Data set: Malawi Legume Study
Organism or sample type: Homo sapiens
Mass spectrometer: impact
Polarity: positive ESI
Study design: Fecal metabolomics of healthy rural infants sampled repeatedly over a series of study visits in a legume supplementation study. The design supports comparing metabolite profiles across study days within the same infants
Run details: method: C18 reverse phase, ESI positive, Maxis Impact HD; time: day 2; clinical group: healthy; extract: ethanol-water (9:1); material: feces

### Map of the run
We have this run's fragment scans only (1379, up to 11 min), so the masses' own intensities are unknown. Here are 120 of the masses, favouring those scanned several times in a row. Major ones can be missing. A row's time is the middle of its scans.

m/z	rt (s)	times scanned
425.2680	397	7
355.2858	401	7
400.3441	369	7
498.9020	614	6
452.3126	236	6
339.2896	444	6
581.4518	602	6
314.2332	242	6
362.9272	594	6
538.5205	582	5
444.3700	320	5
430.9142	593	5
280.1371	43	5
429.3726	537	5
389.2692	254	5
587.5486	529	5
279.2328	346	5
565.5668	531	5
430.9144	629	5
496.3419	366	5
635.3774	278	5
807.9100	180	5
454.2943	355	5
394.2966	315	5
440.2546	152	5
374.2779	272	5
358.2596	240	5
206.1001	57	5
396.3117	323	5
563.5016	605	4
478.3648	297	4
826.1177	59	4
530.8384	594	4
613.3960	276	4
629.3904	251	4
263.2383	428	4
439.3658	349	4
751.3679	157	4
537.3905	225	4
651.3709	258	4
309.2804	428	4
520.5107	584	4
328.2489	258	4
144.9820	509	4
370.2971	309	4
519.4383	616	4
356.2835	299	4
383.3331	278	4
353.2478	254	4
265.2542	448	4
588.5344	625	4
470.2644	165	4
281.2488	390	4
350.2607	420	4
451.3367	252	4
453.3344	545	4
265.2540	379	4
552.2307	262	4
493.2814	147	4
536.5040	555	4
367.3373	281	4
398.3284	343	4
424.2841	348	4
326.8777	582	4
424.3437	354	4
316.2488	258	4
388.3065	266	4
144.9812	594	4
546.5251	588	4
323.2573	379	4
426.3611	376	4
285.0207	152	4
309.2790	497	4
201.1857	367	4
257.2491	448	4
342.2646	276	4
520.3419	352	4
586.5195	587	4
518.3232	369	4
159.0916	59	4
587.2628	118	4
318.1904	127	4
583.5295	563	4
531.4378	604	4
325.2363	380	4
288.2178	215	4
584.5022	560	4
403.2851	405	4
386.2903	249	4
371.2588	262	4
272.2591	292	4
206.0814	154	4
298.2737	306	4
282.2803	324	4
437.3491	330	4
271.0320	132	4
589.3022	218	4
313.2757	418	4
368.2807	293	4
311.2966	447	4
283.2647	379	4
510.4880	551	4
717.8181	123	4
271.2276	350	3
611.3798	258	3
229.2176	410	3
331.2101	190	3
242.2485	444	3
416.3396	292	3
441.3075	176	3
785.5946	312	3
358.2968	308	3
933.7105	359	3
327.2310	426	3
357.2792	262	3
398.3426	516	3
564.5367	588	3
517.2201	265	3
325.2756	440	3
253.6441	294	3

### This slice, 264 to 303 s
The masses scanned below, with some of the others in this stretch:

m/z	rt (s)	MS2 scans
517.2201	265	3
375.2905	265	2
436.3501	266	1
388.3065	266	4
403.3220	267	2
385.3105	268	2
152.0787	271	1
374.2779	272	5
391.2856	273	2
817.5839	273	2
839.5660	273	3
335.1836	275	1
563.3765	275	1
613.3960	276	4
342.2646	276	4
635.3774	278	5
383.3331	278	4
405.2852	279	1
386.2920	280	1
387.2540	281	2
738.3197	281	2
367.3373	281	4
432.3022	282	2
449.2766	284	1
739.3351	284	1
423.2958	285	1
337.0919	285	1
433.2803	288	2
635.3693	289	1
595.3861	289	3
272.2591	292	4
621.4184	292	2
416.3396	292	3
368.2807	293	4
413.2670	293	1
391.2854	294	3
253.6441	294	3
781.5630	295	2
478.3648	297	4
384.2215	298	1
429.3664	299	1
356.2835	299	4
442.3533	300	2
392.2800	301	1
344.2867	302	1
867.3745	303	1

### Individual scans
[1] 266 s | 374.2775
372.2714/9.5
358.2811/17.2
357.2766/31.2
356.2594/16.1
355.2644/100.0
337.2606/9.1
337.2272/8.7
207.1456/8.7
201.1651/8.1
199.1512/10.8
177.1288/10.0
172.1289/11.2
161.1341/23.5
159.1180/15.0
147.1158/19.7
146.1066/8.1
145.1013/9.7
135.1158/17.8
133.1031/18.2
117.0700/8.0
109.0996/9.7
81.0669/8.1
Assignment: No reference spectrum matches. No confident formula. By mass alone: 145.1013 C11H13+, 117.0700 C9H9+.

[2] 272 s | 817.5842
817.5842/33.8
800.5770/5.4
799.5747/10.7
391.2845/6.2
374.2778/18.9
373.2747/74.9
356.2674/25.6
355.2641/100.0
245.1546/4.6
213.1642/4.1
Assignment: Composition C48H81O10+; not identified further. Class: Steroids and steroid derivatives.
Peak formulas, by exact mass:
817.5842 C48H81O10+ (precursor)
799.5747 C48H79O9+ (H2O lost)
391.2845 C24H39O4+
373.2747 C24H37O3+
355.2641 C24H35O2+
245.1546 C16H21O2+
213.1642 C16H21+

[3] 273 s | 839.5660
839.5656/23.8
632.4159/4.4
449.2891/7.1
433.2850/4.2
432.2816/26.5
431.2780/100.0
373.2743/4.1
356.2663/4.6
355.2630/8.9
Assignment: Composition C48H80NaO10+; not identified further. Class: Steroids and steroid derivatives.

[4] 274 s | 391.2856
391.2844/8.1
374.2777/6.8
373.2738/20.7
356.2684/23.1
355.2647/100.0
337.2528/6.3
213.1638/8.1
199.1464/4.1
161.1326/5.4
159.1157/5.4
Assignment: [M+H-H2O]+ of cholic acid (C24H40O5); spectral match. CC(CCC(=O)O)C1CCC2C3C(O)CC4CC(O)CCC4(C)C3CC(O)C12C The isomer 1beta,3alpha,7alpha-Trihydroxy-5beta-cholan-24-oic Acid (CC(CCC(=O)O)C1CCC2C3C(O)CC4CC(O)CC(O)C4(C)C3CCC12C) fits about as well.
Peak formulas, by exact mass:
391.2844 C24H39O4+ (precursor)
373.2738 C24H37O3+ (H2O lost)
355.2647 C24H35O2+ (2 H2O lost)
337.2528 C24H33O+ (3 H2O lost)
213.1638 C16H21+
199.1464 C15H19+
161.1326 C12H17+
159.1157 C12H15+

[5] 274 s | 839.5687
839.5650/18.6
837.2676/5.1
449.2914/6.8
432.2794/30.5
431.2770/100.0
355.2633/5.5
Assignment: Elutes with scan 4, and the two masses fit one molecule, C24H40O5, as [M+H-H2O]+ there and [2M+Na]+ here. The ion is then C48H80NaO10+.
Peak formulas, by exact mass:
839.5650 C48H80NaO10+ (precursor)
449.2914 C26H41O6+

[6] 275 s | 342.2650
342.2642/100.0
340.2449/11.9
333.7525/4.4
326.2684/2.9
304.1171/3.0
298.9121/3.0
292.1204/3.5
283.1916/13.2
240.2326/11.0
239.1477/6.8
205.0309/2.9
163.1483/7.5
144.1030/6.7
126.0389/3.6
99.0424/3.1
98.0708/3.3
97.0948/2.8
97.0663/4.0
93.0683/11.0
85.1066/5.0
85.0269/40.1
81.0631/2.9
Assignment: Level 3: CAR 12:1 | C19H35NO4 | [M+H]+. Double-bond position and branching are not determined.
Peak formulas, by exact mass:
342.2642 C19H36NO4+ (precursor)
283.1916 C16H27O4+ (C3H9N lost)
240.2326 C15H30NO+
163.1483 C12H19+
144.1030 C7H14NO2+
99.0424 C5H7O2+
93.0683 C7H9+
85.0269 C4H5O2+

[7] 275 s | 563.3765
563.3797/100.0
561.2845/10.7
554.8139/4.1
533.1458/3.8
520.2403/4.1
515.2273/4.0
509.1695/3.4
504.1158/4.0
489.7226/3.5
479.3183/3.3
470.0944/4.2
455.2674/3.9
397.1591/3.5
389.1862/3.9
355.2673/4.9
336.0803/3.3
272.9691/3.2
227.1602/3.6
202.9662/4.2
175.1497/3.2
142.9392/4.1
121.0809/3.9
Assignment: Tentative composition C27H56NaO10+. This ion alone may not settle the call.

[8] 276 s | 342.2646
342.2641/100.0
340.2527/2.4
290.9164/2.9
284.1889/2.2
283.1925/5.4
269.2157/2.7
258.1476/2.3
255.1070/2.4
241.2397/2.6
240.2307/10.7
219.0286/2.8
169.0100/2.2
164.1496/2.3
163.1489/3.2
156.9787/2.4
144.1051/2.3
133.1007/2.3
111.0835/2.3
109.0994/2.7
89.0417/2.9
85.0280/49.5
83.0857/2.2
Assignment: Composition C19H36NO4+; not identified further.
Peak formulas, by exact mass:
342.2641 C19H36NO4+ (precursor)
283.1925 C16H27O4+ (C3H9N lost)
240.2307 C15H30NO+
163.1489 C12H19+
133.1007 C10H13+
85.0280 C4H5O2+
83.0857 C6H11+

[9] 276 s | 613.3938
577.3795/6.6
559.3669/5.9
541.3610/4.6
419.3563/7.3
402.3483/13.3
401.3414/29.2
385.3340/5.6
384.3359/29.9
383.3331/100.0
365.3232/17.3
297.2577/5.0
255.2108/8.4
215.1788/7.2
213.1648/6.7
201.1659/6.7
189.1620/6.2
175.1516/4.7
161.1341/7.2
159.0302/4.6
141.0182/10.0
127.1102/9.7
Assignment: [M+H]+ of C33H56O10; a weak lead is cholestane-3,7,12,25-tetrol-3-glucuronide, CC(CCCC(C)(C)O)C1CCC2C3C(O)CC4CC(OC5OC(C(=O)O)C(O)C(O)C5O)CCC4(C)C3CC(O)C12C or something close to it. Class: Steroids and steroid derivatives.
Chance of each structure for C33H56O10 [M+H]+:
0.20 cholestane-3,7,12,25-tetrol-3-glucuronide, CC(CCCC(C)(C)O)C1CCC2C3C(O)CC4CC(OC5OC(C(=O)O)C(O)C(O)C5O)CCC4(C)C3CC(O)C12C
0.80 something else
Peak formulas, by exact mass:
559.3669 C33H51O7+ (3 H2O lost)
401.3414 C27H45O2+
385.3340 C23H45O4+
383.3331 C27H43O+
297.2577 C22H33+
255.2108 C19H27+
215.1788 C16H23+
213.1648 C16H21+
189.1620 C14H21+
141.0182 C6H5O4+
127.1102 C8H15O+

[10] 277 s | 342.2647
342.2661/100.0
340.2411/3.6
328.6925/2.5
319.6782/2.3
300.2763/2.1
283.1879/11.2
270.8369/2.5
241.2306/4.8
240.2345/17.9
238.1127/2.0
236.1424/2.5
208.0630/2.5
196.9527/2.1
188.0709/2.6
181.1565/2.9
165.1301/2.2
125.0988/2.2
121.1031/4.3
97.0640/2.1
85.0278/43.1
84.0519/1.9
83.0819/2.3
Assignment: Composition C19H36NO4+; not identified further. Class: Fatty Acyls.
Peak formulas, by exact mass:
342.2661 C19H36NO4+ (precursor)
283.1879 C16H27O4+ (C3H9N lost)
97.0640 C6H9O+
85.0278 C4H5O2+

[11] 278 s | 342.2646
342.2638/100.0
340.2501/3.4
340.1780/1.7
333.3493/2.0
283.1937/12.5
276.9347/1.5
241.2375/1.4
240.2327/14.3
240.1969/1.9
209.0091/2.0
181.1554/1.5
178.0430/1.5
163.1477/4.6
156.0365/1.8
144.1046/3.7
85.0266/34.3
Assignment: Composition C19H36NO4+; not identified further. A better scan would help confirm this.

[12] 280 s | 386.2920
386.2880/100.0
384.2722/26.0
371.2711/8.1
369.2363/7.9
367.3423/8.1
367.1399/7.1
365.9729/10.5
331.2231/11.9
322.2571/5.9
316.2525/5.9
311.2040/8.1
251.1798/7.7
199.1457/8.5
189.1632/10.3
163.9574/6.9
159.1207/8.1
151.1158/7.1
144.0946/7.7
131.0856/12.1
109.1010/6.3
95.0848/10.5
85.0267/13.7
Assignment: Tentative composition C21H40NO5+. A better scan would help confirm this.

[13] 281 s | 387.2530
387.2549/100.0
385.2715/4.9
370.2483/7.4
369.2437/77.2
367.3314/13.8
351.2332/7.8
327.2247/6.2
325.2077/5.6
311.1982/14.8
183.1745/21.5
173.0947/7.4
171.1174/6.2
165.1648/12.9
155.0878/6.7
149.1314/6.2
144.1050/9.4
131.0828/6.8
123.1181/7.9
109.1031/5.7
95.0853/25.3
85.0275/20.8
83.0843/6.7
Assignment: Tentative composition C24H35O4+.
Peak formulas, by exact mass:
387.2549 C24H35O4+ (precursor)
369.2437 C24H33O3+ (H2O lost)
351.2332 C24H31O2+ (2 H2O lost)
311.1982 C21H27O2+ (C3H8O2 lost)
183.1745 C12H23O+
173.0947 C12H13O+
171.1174 C13H15+
165.1648 C12H21+
149.1314 C11H17+
123.1181 C9H15+
95.0853 C7H11+
85.0275 C4H5O2+
83.0843 C6H11+

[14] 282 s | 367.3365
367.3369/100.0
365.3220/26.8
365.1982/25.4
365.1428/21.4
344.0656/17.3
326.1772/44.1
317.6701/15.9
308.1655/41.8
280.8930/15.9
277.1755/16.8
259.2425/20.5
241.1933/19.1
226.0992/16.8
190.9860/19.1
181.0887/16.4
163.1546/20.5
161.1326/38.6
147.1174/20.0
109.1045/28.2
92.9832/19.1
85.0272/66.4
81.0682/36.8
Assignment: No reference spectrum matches. No confident formula. By mass alone: 163.1546 C6H19N4O+, 161.1326 C12H17+, 147.1174 C11H15+.

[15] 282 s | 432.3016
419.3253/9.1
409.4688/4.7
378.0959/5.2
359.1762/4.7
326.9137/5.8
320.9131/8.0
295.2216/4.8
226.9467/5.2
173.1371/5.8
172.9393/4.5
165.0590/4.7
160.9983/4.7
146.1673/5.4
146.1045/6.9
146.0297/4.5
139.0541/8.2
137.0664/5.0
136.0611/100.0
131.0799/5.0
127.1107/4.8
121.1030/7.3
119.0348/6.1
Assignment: Tentative composition C23H38N5O3+. A better scan would help confirm this.
Chance of each structure for C23H37N5O3 [M+H]+:
0.10 O=C(O)CCCCCCCCCCCCCCCCC(=O)Nc1ncnc2nc[nH]c12 (in silico)
0.04 10-(6-aminopurin-9-yl)-8-oxooctadecanoic acid, CCCCCCCCC(CC(=O)CCCCCCC(=O)O)n1cnc2c(N)ncnc21
0.86 something else
Peak formulas, by exact mass:
139.0541 C11H7+
136.0611 C5H6N5+
127.1107 C8H15O+
119.0348 C5H3N4+

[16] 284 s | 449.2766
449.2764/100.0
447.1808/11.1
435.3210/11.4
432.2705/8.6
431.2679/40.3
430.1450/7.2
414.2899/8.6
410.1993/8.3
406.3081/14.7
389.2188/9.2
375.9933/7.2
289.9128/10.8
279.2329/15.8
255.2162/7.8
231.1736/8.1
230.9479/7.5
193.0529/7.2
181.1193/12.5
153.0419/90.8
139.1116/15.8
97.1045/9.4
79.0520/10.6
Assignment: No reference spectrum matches. Tentative formulas, best first: C23H37N4O5+ 0.16.

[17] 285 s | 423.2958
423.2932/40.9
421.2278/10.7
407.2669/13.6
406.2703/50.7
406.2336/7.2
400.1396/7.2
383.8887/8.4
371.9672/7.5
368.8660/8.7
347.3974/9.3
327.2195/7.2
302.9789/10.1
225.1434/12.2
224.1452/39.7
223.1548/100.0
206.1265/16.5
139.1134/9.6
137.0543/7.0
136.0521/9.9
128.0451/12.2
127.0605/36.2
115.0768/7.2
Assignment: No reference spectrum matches. Tentative formulas, best first: C22H39N4O4+ 0.37. Precursor loses NH3 to 406.2703.

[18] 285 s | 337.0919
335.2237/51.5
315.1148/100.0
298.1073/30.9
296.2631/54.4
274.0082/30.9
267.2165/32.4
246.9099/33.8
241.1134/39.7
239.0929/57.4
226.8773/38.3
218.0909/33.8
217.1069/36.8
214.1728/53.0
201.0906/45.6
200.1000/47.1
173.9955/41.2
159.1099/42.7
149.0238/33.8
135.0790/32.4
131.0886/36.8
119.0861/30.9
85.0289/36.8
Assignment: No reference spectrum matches. No confident formula. By mass alone: 119.0861 C9H11+, 85.0289 C4H5O2+.

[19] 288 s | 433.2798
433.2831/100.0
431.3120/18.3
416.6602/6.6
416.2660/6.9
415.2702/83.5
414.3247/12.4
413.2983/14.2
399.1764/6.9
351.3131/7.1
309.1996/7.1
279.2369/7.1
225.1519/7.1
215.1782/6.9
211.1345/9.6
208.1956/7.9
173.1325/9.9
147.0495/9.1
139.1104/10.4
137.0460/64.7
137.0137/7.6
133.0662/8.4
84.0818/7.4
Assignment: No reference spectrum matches. No confident formula. Precursor loses H2O to 415.2702. By mass alone: 173.1325 C13H17+, 84.0818 C5H10N+.

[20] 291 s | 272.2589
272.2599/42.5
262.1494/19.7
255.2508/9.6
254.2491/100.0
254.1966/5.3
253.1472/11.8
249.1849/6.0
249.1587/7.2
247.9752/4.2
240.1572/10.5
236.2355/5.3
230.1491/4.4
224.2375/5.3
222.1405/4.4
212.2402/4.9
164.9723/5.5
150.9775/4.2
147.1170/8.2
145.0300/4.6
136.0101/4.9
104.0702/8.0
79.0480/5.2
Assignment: Composition C16H34NO2+; not identified further.
Peak formulas, by exact mass:
272.2599 C16H34NO2+ (precursor)
254.2491 C16H32NO+ (H2O lost)
236.2355 C16H30N+ (2 H2O lost)
224.2375 C15H30N+ (CH4O2 lost)
147.1170 C11H15+
104.0702 C4H10NO2+

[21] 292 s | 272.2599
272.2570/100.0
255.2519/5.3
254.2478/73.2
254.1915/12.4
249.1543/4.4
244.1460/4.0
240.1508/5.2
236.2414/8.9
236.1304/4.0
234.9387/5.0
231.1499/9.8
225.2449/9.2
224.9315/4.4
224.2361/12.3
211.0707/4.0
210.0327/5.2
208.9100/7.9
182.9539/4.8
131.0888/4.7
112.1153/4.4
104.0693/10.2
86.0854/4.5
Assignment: Composition C16H34NO2+; not identified further.
Peak formulas, by exact mass:
272.2570 C16H34NO2+ (precursor)
254.2478 C16H32NO+ (H2O lost)
224.2361 C15H30N+ (CH4O2 lost)
104.0693 C4H10NO2+

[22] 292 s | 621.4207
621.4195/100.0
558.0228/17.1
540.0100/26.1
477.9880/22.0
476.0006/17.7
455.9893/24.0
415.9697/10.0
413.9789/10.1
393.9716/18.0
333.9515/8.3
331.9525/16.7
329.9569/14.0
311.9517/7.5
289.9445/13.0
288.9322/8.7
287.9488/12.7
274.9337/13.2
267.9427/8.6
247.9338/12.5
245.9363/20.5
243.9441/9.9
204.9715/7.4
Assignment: Composition C30H62NaO11+; not identified further. This ion alone may not settle the call. Much of the strong signal is not assigned to this ion.

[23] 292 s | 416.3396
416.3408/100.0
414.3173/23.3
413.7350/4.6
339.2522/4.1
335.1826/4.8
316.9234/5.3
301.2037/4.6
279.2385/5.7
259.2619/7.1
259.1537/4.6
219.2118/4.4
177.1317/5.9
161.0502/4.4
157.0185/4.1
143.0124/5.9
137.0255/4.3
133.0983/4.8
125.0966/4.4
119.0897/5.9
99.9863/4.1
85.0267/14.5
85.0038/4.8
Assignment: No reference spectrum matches. Tentative formulas, best first: C23H46NO5+ 0.35.

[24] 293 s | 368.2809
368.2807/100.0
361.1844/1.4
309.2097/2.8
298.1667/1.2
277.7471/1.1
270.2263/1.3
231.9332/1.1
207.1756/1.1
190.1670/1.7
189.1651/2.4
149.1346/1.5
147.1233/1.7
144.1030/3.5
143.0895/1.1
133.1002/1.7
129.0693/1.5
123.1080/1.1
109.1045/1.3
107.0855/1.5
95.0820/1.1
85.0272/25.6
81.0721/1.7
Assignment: Composition C21H38NO4+; not identified further. Class: Fatty Acyls.
Peak formulas, by exact mass:
368.2807 C21H38NO4+ (precursor)
207.1756 C14H23O+
189.1651 C14H21+
144.1030 C7H14NO2+
133.1002 C10H13+
129.0693 C10H9+
107.0855 C8H11+
85.0272 C4H5O2+

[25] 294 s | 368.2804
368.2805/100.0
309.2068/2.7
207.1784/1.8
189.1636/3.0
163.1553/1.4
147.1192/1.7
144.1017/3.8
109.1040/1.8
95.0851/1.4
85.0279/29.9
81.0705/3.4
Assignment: Fragments are those of a acylcarnitine. Mass fits CAR 14:2, C21H37NO4, as [M+H]+.
Peak formulas, by exact mass:
368.2805 C21H38NO4+ (precursor)
309.2068 C18H29O4+ (C3H9N lost)
189.1636 C14H21+
144.1017 C7H14NO2+
95.0851 C7H11+
85.0279 C4H5O2+
81.0705 C6H9+

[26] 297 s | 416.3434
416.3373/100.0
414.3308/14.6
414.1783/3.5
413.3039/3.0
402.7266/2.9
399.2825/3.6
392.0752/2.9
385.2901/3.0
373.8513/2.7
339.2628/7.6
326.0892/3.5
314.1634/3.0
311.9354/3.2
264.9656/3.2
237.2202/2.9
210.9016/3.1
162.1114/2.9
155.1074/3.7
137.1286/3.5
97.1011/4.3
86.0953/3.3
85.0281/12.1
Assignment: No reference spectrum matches. No confident formula. By mass alone: 97.1011 C7H13+, 86.0953 C5H12N+.

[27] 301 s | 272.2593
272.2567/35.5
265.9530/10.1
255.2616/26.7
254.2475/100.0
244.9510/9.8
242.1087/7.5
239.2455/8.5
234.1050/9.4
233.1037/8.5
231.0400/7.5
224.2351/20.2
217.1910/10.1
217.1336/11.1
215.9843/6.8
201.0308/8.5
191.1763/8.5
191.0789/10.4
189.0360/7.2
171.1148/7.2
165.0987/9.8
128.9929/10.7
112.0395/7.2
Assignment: Composition C16H34NO2+; not identified further.
Peak formulas, by exact mass:
272.2567 C16H34NO2+ (precursor)
254.2475 C16H32NO+ (H2O lost)
224.2351 C15H30N+ (CH4O2 lost)

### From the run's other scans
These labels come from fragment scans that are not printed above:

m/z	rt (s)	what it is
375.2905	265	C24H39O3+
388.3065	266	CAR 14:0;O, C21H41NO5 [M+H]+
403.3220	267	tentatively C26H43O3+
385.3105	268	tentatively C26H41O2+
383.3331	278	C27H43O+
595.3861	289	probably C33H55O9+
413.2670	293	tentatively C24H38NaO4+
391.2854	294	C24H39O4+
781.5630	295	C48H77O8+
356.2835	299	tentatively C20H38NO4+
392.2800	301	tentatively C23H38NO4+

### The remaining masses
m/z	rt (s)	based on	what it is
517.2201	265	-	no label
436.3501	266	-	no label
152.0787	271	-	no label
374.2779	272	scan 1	no label
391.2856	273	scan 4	putatively cholic acid or an isomer, C24H40O5 [M+H-H2O]+
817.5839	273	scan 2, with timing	probably [2M+H]+ of the molecule that gives 391.2856 (putatively cholic acid or an isomer)
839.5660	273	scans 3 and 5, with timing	probably [2M+Na]+ of the molecule that gives 391.2856 (putatively cholic acid or an isomer)
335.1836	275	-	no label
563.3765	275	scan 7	tentatively C27H56NaO10+
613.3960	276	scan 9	tentatively cholestane-3,7,12,25-tetrol-3-glucuronide or an isomer, C33H56O10 [M+H]+
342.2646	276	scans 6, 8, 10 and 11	CAR 12:1, C19H35NO4 [M+H]+
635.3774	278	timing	probably [M+Na]+ of the molecule that gives 613.3960 (tentatively cholestane-3,7,12,25-tetrol-3-glucuronide or an isomer)
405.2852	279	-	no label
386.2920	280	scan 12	tentatively C21H40NO5+
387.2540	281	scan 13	tentatively C24H35O4+
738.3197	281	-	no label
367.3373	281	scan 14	no label
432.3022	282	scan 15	tentatively C23H38N5O3+
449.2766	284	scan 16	no label
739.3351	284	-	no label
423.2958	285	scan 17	no label
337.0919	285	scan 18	no label
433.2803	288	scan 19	no label
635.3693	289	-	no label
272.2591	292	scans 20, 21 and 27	C16H34NO2+
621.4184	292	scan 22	probably C30H62NaO11+ (the spectrum may be mixed)
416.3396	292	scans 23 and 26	no label
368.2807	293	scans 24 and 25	CAR 14:2, C21H37NO4 [M+H]+
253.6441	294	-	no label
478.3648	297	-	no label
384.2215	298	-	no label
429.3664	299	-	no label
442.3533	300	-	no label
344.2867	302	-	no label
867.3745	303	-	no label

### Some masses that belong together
- At 273 s, 3 masses probably come from one molecule, putatively cholic acid or an isomer (C24H40O5): 391.2856 [M+H-H2O]+, 817.5839 [2M+H]+ and 839.5660 [2M+Na]+.
- At 276 s, 2 masses probably come from one molecule, tentatively cholestane-3,7,12,25-tetrol-3-glucuronide or an isomer (C33H56O10): 613.3960 [M+H]+ and 635.3774 [M+Na]+.